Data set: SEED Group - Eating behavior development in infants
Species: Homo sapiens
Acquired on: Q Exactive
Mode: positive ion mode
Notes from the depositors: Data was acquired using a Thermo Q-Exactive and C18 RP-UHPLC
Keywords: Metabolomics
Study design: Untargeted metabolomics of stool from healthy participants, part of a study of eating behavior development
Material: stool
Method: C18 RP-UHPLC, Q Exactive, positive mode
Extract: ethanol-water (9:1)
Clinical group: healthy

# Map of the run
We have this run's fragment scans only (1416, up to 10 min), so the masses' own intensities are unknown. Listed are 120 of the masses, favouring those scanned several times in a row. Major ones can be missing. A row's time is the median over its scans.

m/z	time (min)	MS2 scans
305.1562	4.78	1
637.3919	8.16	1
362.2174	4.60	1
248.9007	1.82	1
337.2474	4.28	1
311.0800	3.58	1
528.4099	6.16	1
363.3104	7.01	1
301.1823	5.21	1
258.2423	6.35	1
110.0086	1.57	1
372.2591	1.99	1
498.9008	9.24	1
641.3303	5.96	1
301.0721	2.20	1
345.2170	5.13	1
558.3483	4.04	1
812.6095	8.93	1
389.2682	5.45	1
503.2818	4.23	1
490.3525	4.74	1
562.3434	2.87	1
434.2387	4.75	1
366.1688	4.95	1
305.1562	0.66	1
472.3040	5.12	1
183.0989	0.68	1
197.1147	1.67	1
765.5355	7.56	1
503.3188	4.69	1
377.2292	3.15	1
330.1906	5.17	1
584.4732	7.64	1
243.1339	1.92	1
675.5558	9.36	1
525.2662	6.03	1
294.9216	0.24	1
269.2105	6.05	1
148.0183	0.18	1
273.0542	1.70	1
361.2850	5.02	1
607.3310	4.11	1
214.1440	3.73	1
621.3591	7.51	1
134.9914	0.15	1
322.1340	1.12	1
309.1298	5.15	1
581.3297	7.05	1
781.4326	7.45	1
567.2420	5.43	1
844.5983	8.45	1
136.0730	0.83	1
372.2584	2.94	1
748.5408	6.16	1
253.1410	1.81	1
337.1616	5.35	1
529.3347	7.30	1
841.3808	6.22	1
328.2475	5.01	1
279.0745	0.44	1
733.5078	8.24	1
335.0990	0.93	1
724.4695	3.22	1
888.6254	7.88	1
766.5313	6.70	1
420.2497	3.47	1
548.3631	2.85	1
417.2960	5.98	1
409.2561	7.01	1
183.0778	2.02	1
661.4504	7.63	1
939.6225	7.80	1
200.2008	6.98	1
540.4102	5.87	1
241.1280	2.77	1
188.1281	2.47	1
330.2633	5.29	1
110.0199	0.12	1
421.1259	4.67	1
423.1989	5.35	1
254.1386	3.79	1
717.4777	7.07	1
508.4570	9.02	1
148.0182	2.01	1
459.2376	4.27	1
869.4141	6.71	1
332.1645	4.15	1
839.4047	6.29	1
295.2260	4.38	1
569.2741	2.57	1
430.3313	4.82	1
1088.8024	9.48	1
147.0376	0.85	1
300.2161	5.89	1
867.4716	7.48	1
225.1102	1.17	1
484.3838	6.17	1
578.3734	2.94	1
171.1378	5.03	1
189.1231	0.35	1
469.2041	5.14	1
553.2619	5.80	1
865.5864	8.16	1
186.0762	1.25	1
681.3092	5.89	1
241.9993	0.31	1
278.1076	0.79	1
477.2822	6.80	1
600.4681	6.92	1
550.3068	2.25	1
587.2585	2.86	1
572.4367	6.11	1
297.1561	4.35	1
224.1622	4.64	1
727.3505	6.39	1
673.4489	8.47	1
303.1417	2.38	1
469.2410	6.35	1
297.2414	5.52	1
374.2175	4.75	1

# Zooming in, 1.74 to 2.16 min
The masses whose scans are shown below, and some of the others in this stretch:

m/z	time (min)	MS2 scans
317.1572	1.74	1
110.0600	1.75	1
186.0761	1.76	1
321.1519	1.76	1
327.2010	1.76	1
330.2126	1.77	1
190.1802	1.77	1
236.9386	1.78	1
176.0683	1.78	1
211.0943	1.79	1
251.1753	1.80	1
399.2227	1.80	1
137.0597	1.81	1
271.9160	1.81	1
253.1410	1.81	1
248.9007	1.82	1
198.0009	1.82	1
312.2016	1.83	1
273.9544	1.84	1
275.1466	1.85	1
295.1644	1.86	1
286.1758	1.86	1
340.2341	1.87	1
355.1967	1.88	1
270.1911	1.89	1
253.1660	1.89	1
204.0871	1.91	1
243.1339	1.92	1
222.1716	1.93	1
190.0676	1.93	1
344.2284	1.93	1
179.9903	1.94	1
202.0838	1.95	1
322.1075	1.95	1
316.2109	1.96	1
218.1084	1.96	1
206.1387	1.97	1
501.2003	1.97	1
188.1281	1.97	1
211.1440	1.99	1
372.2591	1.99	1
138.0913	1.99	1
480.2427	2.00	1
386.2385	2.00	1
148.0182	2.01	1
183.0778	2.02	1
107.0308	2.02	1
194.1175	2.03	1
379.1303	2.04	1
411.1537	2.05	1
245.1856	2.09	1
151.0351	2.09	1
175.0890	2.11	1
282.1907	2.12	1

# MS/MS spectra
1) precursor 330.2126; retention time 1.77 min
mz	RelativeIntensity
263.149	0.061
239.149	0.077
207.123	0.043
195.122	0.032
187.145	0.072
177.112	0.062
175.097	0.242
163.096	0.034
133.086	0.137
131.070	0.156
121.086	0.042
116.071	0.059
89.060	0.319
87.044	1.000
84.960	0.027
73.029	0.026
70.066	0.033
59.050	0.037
Ion formula probably C13H32NO8+. This ion alone may not settle the call.
Assigned peaks:
- 87.044 C4H7O2+
- 89.060 C4H9O2+
- 116.071 C5H10NO2+
- 121.086 C5H13O3+
- 131.070 C6H11O3+
- 175.097 C8H15O4+
- 177.112 C8H17O4+
- 239.149 C10H23O6+ (C3H9NO2 lost)
- 263.149 C12H23O6+

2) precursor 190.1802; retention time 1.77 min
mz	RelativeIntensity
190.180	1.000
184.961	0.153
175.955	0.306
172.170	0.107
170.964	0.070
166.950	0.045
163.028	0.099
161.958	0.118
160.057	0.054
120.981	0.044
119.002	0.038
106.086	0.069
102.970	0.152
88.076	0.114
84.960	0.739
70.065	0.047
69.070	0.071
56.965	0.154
C10H24NO2+; most likely C10H20O2 as [M+NH4]+. No structure assigned. Some main peaks are unassigned, so the spectrum may be mixed.

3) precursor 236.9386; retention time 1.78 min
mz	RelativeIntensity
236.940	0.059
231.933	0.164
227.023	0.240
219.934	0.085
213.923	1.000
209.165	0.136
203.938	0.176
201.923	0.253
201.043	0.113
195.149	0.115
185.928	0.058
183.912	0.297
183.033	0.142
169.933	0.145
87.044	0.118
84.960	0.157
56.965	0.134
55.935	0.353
Likely inorganic or metal-containing ion.

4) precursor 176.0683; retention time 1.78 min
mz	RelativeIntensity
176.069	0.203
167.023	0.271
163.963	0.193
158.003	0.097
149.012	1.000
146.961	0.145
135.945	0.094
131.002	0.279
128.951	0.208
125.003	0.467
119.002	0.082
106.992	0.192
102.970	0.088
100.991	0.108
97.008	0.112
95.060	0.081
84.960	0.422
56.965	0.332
Ion formula probably C8H11NNaO2+. This ion alone may not settle the call. Some main peaks are unassigned, so the spectrum may be mixed.

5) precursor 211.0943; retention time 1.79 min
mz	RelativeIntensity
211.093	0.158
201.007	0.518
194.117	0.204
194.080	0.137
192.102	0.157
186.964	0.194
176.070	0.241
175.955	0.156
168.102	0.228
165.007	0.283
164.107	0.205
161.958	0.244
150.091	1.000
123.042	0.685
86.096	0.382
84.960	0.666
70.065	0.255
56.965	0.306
Fragments with one fitting formula: 70.065 C4H8N+. Possible markers: 70.065 (proline immonium).

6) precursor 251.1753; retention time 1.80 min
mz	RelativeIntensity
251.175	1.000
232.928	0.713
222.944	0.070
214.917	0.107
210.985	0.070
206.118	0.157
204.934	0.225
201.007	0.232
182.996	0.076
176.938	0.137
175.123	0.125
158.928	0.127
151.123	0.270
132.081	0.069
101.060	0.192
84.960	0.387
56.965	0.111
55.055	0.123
Ion formula probably C14H23N2O2+. This scan alone may not settle the call.

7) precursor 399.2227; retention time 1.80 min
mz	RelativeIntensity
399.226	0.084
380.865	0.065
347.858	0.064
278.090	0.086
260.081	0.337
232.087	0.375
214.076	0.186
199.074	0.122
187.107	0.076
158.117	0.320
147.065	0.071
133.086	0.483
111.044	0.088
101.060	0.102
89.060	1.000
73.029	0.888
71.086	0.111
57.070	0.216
Ion formula probably C17H35O10+.
Assigned peaks:
- 57.070 C4H9+
- 71.086 C5H11+
- 73.029 C3H5O2+
- 89.060 C4H9O2+
- 101.060 C5H9O2+
- 111.044 C6H7O2+
- 147.065 C6H11O4+
- 399.226 C17H35O10+ (precursor)
Ranked candidates for C17H34O10 [M+H]+:
- O=C(O)CCOCCOCCOCCOCCOCCOCCOCCO, p=13%
- not listed, p=87%

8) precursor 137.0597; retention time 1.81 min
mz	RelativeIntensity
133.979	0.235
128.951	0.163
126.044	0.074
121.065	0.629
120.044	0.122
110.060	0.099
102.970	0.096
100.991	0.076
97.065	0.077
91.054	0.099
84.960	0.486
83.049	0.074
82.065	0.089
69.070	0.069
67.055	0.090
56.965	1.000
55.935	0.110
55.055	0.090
C8H9O2+; most likely C8H8O2 as [M+H]+. No structure assigned. Some main peaks are unassigned, so the spectrum may be mixed.

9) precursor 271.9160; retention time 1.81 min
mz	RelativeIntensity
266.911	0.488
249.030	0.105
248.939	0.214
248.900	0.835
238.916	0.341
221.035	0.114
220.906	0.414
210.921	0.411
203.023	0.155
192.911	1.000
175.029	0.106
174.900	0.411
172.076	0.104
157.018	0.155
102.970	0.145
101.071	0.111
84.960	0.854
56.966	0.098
Likely inorganic or metal-containing ion.

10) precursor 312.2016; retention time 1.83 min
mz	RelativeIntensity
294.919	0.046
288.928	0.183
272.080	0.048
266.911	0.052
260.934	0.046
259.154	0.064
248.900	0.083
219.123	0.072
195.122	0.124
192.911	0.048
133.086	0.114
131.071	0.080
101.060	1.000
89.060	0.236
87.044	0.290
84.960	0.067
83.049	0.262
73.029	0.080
C13H30NO7+; most likely C13H26O7 as [M+NH4]+. No structure assigned.
Assigned peaks:
- 73.029 C3H5O2+
- 83.049 C5H7O+
- 87.044 C4H7O2+
- 89.060 C4H9O2+
- 101.060 C5H9O2+
- 131.071 C6H11O3+
- 195.122 C8H19O5+ (C5H11NO2 lost)
- 219.123 C10H19O5+
- 259.154 C13H23O5+ (2 H2O + NH3 lost)
Ranked candidates for C13H26O7 [M+NH4]+:
- CC(=O)COCCOCCOCCOCCOCCO, p=23%
- not listed, p=77%

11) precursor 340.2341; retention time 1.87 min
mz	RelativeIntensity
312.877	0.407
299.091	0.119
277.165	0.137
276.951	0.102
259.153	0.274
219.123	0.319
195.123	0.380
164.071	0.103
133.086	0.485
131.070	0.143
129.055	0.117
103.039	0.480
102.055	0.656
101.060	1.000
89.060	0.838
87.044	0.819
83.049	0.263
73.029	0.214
The ion is C15H34NO7+.
Assigned peaks:
- 73.029 C3H5O2+
- 83.049 C5H7O+
- 87.044 C4H7O2+
- 89.060 C4H9O2+
- 101.060 C5H9O2+
- 103.039 C4H7O3+
- 129.055 C6H9O3+
- 131.070 C6H11O3+
- 164.071 C9H10NO2+
- 195.123 C8H19O5+ (C7H15NO2 lost)
- 259.153 C13H23O5+
- 277.165 C13H25O6+

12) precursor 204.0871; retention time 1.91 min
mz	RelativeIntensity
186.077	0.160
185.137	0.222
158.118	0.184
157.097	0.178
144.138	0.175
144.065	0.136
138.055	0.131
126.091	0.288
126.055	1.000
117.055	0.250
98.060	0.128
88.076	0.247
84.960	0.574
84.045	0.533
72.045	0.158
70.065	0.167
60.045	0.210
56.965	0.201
The ion is C8H14NO5+.
Assigned peaks:
- 60.045 C2H6NO+ (C6H8O4 lost)
- 70.065 C4H8N+ (C4H6O5 lost)
- 72.045 C3H6NO+ (C5H8O4 lost)
- 84.045 C4H6NO+ (C4H8O4 lost)
- 88.076 C4H10NO+ (C4H4O4 lost)
- 98.060 C5H8NO+ (C3H6O4 lost)
- 117.055 C5H9O3+ (C3H5NO2 lost)
- 126.055 C6H8NO2+ (C2H6O3 lost)
- 126.091 C7H12NO+ (CH2O4 lost)
- 138.055 C7H8NO2+
- 144.065 C6H10NO3+ (C2H4O2 lost)
- 186.077 C8H12NO4+ (H2O lost)

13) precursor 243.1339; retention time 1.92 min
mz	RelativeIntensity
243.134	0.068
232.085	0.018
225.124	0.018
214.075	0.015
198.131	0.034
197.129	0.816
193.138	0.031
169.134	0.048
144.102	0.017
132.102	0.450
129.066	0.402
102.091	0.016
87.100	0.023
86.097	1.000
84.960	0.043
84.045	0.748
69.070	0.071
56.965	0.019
Level 3: related to the [M+H]+ ion of Pyroglutamylvaline, CC(C)C(NC(=O)C1CCC(=O)N1)C(=O)O, with +CH2 (+14.0157 Da). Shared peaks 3, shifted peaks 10. So [M+H]+ of C11H18N2O4. Likely change: one more CH2 (methylated form or homolog). The formula is firmer than the structure.
Assigned peaks:
- 69.070 C5H9+ (C6H10N2O4 lost)
- 84.045 C4H6NO+ (C7H13NO3 lost)
- 86.097 C5H12N+ (C6H7NO4 lost)
- 129.066 C5H9N2O2+ (C6H10O2 lost)
- 132.102 C6H14NO2+ (C5H5NO2 lost)
- 169.134 C9H17N2O+ (C2H2O3 lost)
- 197.129 C10H17N2O2+ (CH2O2 lost)
- 225.124 C11H17N2O3+ (H2O lost)
- 243.134 C11H19N2O4+ (precursor)

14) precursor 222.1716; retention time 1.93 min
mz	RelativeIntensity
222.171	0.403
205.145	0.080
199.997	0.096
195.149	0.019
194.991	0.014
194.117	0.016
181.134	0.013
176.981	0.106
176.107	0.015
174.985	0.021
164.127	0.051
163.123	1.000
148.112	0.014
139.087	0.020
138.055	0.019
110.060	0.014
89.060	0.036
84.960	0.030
Ion formula probably C11H20N5+.
Assigned peaks:
- 163.123 C10H15N2+ (CH5N3 lost)
- 205.145 C11H17N4+ (NH3 lost)
- 222.171 C11H20N5+ (precursor)

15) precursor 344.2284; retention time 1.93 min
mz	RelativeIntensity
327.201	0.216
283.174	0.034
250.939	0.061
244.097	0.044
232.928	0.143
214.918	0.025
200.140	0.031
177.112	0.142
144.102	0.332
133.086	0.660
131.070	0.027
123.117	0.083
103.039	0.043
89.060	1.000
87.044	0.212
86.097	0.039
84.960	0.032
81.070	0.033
The ion is C14H34NO8+. Likely class: Organooxygen compounds.
Assigned peaks:
- 87.044 C4H7O2+
- 89.060 C4H9O2+
- 103.039 C4H7O3+
- 123.117 C9H15+
- 177.112 C8H17O4+
- 327.201 C14H31O8+ (NH3 lost)

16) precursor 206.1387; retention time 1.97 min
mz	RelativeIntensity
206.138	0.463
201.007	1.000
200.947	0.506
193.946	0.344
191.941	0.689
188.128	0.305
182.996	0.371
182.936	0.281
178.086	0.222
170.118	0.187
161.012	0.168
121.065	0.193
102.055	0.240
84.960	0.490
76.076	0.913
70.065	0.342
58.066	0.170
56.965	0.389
The ion is C9H20NO4+. Some main peaks are unassigned, so the spectrum may be mixed.

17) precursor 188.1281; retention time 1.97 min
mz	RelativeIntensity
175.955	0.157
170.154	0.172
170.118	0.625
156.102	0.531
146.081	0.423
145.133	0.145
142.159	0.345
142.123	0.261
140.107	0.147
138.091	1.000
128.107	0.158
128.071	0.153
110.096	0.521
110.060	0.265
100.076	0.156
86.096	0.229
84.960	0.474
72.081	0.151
The ion is C9H18NO3+.
Assigned peaks:
- 72.081 C4H10N+ (C5H8O3 lost)
- 86.096 C5H12N+ (C4H6O3 lost)
- 100.076 C5H10NO+ (C4H8O2 lost)
- 110.060 C6H8NO+
- 110.096 C7H12N+ (C2H6O3 lost)
- 128.071 C6H10NO2+ (C3H8O lost)
- 128.107 C7H14NO+ (C2H4O2 lost)
- 138.091 C8H12NO+
- 140.107 C8H14NO+ (CH4O2 lost)
- 142.123 C8H16NO+ (CH2O2 lost)
- 146.081 C6H12NO3+ (C3H6 lost)
- 156.102 C8H14NO2+ (CH4O lost)
- 170.118 C9H16NO2+ (H2O lost)

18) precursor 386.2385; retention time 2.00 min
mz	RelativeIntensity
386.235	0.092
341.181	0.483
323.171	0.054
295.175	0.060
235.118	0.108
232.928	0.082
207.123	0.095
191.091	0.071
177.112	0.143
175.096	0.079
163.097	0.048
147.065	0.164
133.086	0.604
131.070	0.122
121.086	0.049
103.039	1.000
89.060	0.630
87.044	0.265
C16H36NO9+; most likely C16H32O9 as [M+NH4]+. No structure assigned.
Assigned peaks:
- 87.044 C4H7O2+
- 89.060 C4H9O2+
- 103.039 C4H7O3+
- 121.086 C5H13O3+
- 131.070 C6H11O3+
- 147.065 C6H11O4+
- 163.097 C7H15O4+
- 175.096 C8H15O4+
- 177.112 C8H17O4+
- 191.091 C8H15O5+
- 207.123 C9H19O5+ (C7H17NO4 lost)
- 295.175 C13H27O7+ (C3H9NO2 lost)
- 323.171 C14H27O8+
- 341.181 C14H29O9+ (C2H7N lost)
- 386.235 C16H36NO9+ (precursor)
Ranked candidates for C16H32O9 [M+NH4]+:
- CCOC(=O)COCCOCCOCCOCCOCCOCCO, p=14%
- not listed, p=86%

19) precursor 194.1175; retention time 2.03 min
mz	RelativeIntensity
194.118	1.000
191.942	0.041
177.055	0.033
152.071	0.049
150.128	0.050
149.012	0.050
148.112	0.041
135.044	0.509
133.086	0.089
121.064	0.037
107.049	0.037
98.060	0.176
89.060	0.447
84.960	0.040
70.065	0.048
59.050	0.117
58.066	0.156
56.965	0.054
The ion is C11H16NO2+.
Assigned peaks:
- 58.066 C3H8N+ (C8H8O2 lost)
- 59.050 C3H7O+ (C8H9NO lost)
- 70.065 C4H8N+ (C7H8O2 lost)
- 98.060 C5H8NO+ (C6H8O lost)
- 107.049 C7H7O+ (C4H9NO lost)
- 121.064 C8H9O+ (C3H7NO lost)
- 135.044 C8H7O2+ (C3H9N lost)
- 148.112 C10H14N+ (CH2O2 lost)
- 150.128 C10H16N+ (CO2 lost)
- 152.071 C8H10NO2+ (C3H6 lost)
- 194.118 C11H16NO2+ (precursor)
Ranked candidates for C11H16NO2 [M]+:
- C[N+](C)(C)CC(=O)c1ccc(O)cc1 (in silico), p=6%
- (4-carboxyphenyl)methyl-trimethylazanium, C[N+](C)(C)Cc1ccc(C(=O)O)cc1, p=4%
- not listed, p=90%

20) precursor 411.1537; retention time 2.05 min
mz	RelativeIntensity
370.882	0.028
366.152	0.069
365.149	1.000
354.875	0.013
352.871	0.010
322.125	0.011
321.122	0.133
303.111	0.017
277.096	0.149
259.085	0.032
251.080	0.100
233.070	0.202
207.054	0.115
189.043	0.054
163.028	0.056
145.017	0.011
Losses from the precursor: CH2O2 to 365.149. Formula candidates: C14H27N4O8S+, score 0.18.

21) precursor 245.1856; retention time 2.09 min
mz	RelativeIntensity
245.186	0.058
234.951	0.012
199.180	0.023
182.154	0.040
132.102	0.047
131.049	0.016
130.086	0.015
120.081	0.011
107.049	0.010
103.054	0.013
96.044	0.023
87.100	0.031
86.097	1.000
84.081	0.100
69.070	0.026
Likely H-Ile-Leu-OH, CCC(C)C(N)C(=O)NC(CC(C)C)C(=O)O or a close isomer (C12H24N2O3, [M+H]+). Likely class: Carboxylic acids and derivatives.
Assigned peaks:
- 84.081 C5H10N+ (C7H15NO3 lost)
- 86.097 C5H12N+ (C7H13NO3 lost)
- 132.102 C6H14NO2+ (C6H11NO lost)
- 245.186 C12H25N2O3+ (precursor)

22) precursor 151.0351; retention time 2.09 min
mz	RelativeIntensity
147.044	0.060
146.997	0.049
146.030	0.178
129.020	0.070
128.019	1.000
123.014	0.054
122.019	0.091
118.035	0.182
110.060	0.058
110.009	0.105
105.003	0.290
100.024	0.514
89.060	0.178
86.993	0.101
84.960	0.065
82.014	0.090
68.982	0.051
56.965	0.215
Probably not a sample metabolite as such: magnesium adduct ion, MgC5H7N2O2+. This scan alone may not settle the call.

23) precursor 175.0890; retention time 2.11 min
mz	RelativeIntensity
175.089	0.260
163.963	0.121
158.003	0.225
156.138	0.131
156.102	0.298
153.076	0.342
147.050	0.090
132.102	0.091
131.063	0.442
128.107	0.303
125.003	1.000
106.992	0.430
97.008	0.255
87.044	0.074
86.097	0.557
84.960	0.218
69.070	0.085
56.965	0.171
Fragments with one fitting formula: 128.107 C7H14NO+, 86.097 C5H12N+, 69.070 C5H9+. Possible markers: 86.097 (leucine or isoleucine immonium).

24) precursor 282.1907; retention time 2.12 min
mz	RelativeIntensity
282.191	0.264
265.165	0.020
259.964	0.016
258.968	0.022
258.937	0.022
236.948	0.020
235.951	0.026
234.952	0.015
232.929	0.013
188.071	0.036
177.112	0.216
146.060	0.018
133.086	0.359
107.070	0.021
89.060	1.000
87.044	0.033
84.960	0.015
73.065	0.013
[M+NH4]+ of C12H24O6, probably 18-Crown-6, C1COCCOCCOCCOCCOCCO1. Likely class: Organooxygen compounds.
Assigned peaks:
- 89.060 C4H9O2+ (C8H19NO4 lost)
- 177.112 C8H17O4+ (C4H11NO2 lost)
- 282.191 C12H28NO6+ (precursor)
Ranked candidates for C12H24O6 [M+NH4]+:
- 18-Crown-6, C1COCCOCCOCCOCCOCCO1, p=79%
- not listed, p=21%

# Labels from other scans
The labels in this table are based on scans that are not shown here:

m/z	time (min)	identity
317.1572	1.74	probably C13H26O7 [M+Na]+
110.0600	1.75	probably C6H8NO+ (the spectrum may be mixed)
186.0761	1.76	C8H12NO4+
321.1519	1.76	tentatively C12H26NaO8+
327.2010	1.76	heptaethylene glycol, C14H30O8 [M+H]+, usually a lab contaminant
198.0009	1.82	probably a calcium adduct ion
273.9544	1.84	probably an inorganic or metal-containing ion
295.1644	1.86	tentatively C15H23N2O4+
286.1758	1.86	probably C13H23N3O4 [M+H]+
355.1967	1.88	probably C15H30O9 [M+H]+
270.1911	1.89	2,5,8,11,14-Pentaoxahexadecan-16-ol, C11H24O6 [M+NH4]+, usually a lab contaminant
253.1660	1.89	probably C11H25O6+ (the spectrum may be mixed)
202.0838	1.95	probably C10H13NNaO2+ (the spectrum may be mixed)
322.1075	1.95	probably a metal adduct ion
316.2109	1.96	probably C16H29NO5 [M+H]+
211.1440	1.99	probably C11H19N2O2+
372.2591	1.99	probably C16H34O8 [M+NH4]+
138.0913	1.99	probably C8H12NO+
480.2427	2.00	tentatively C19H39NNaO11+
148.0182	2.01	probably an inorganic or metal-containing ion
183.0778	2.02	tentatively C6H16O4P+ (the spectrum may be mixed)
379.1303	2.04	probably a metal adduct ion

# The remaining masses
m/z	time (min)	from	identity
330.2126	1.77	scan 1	tentatively C13H32NO8+
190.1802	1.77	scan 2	probably C10H20O2 [M+NH4]+ (the spectrum may be mixed)
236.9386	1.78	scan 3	probably an inorganic or metal-containing ion
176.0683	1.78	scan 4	tentatively C8H11NNaO2+ (the spectrum may be mixed)
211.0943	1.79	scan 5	unknown
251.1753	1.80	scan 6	tentatively C14H23N2O2+
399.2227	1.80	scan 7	tentatively C17H35O10+
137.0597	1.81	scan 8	probably C8H8O2 [M+H]+ (the spectrum may be mixed)
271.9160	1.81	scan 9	probably an inorganic or metal-containing ion
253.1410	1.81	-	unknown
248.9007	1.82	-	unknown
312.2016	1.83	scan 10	probably C13H26O7 [M+NH4]+
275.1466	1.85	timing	probably [M+Na]+ of the molecule that gives 270.1911 (2,5,8,11,14-Pentaoxahexadecan-16-ol), usually a lab contaminant
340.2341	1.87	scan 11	C15H34NO7+
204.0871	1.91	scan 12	C8H14NO5+
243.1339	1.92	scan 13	probably C11H18N2O4 [M+H]+
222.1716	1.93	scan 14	tentatively C11H20N5+
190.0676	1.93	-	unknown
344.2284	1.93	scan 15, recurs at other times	C14H34NO8+ (perhaps background, or a peak's tail)
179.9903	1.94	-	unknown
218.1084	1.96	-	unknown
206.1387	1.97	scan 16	probably C9H20NO4+ (the spectrum may be mixed)
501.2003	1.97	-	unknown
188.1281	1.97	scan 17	C9H18NO3+
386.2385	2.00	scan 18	probably C16H32O9 [M+NH4]+
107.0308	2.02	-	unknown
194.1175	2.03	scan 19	C11H16NO2+
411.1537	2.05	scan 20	unknown
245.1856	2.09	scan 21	likely H-Ile-Leu-OH or an isomer, C12H24N2O3 [M+H]+
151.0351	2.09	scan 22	probably a magnesium adduct ion
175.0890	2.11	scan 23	unknown
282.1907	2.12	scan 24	likely 18-Crown-6, C12H24O6 [M+NH4]+, usually a lab contaminant

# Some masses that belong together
- At 1.89 min, 2 masses probably come from one molecule, 2,5,8,11,14-Pentaoxahexadecan-16-ol (C11H24O6), usually a lab contaminant: 270.1911 [M+NH4]+ and 275.1466 [M+Na]+.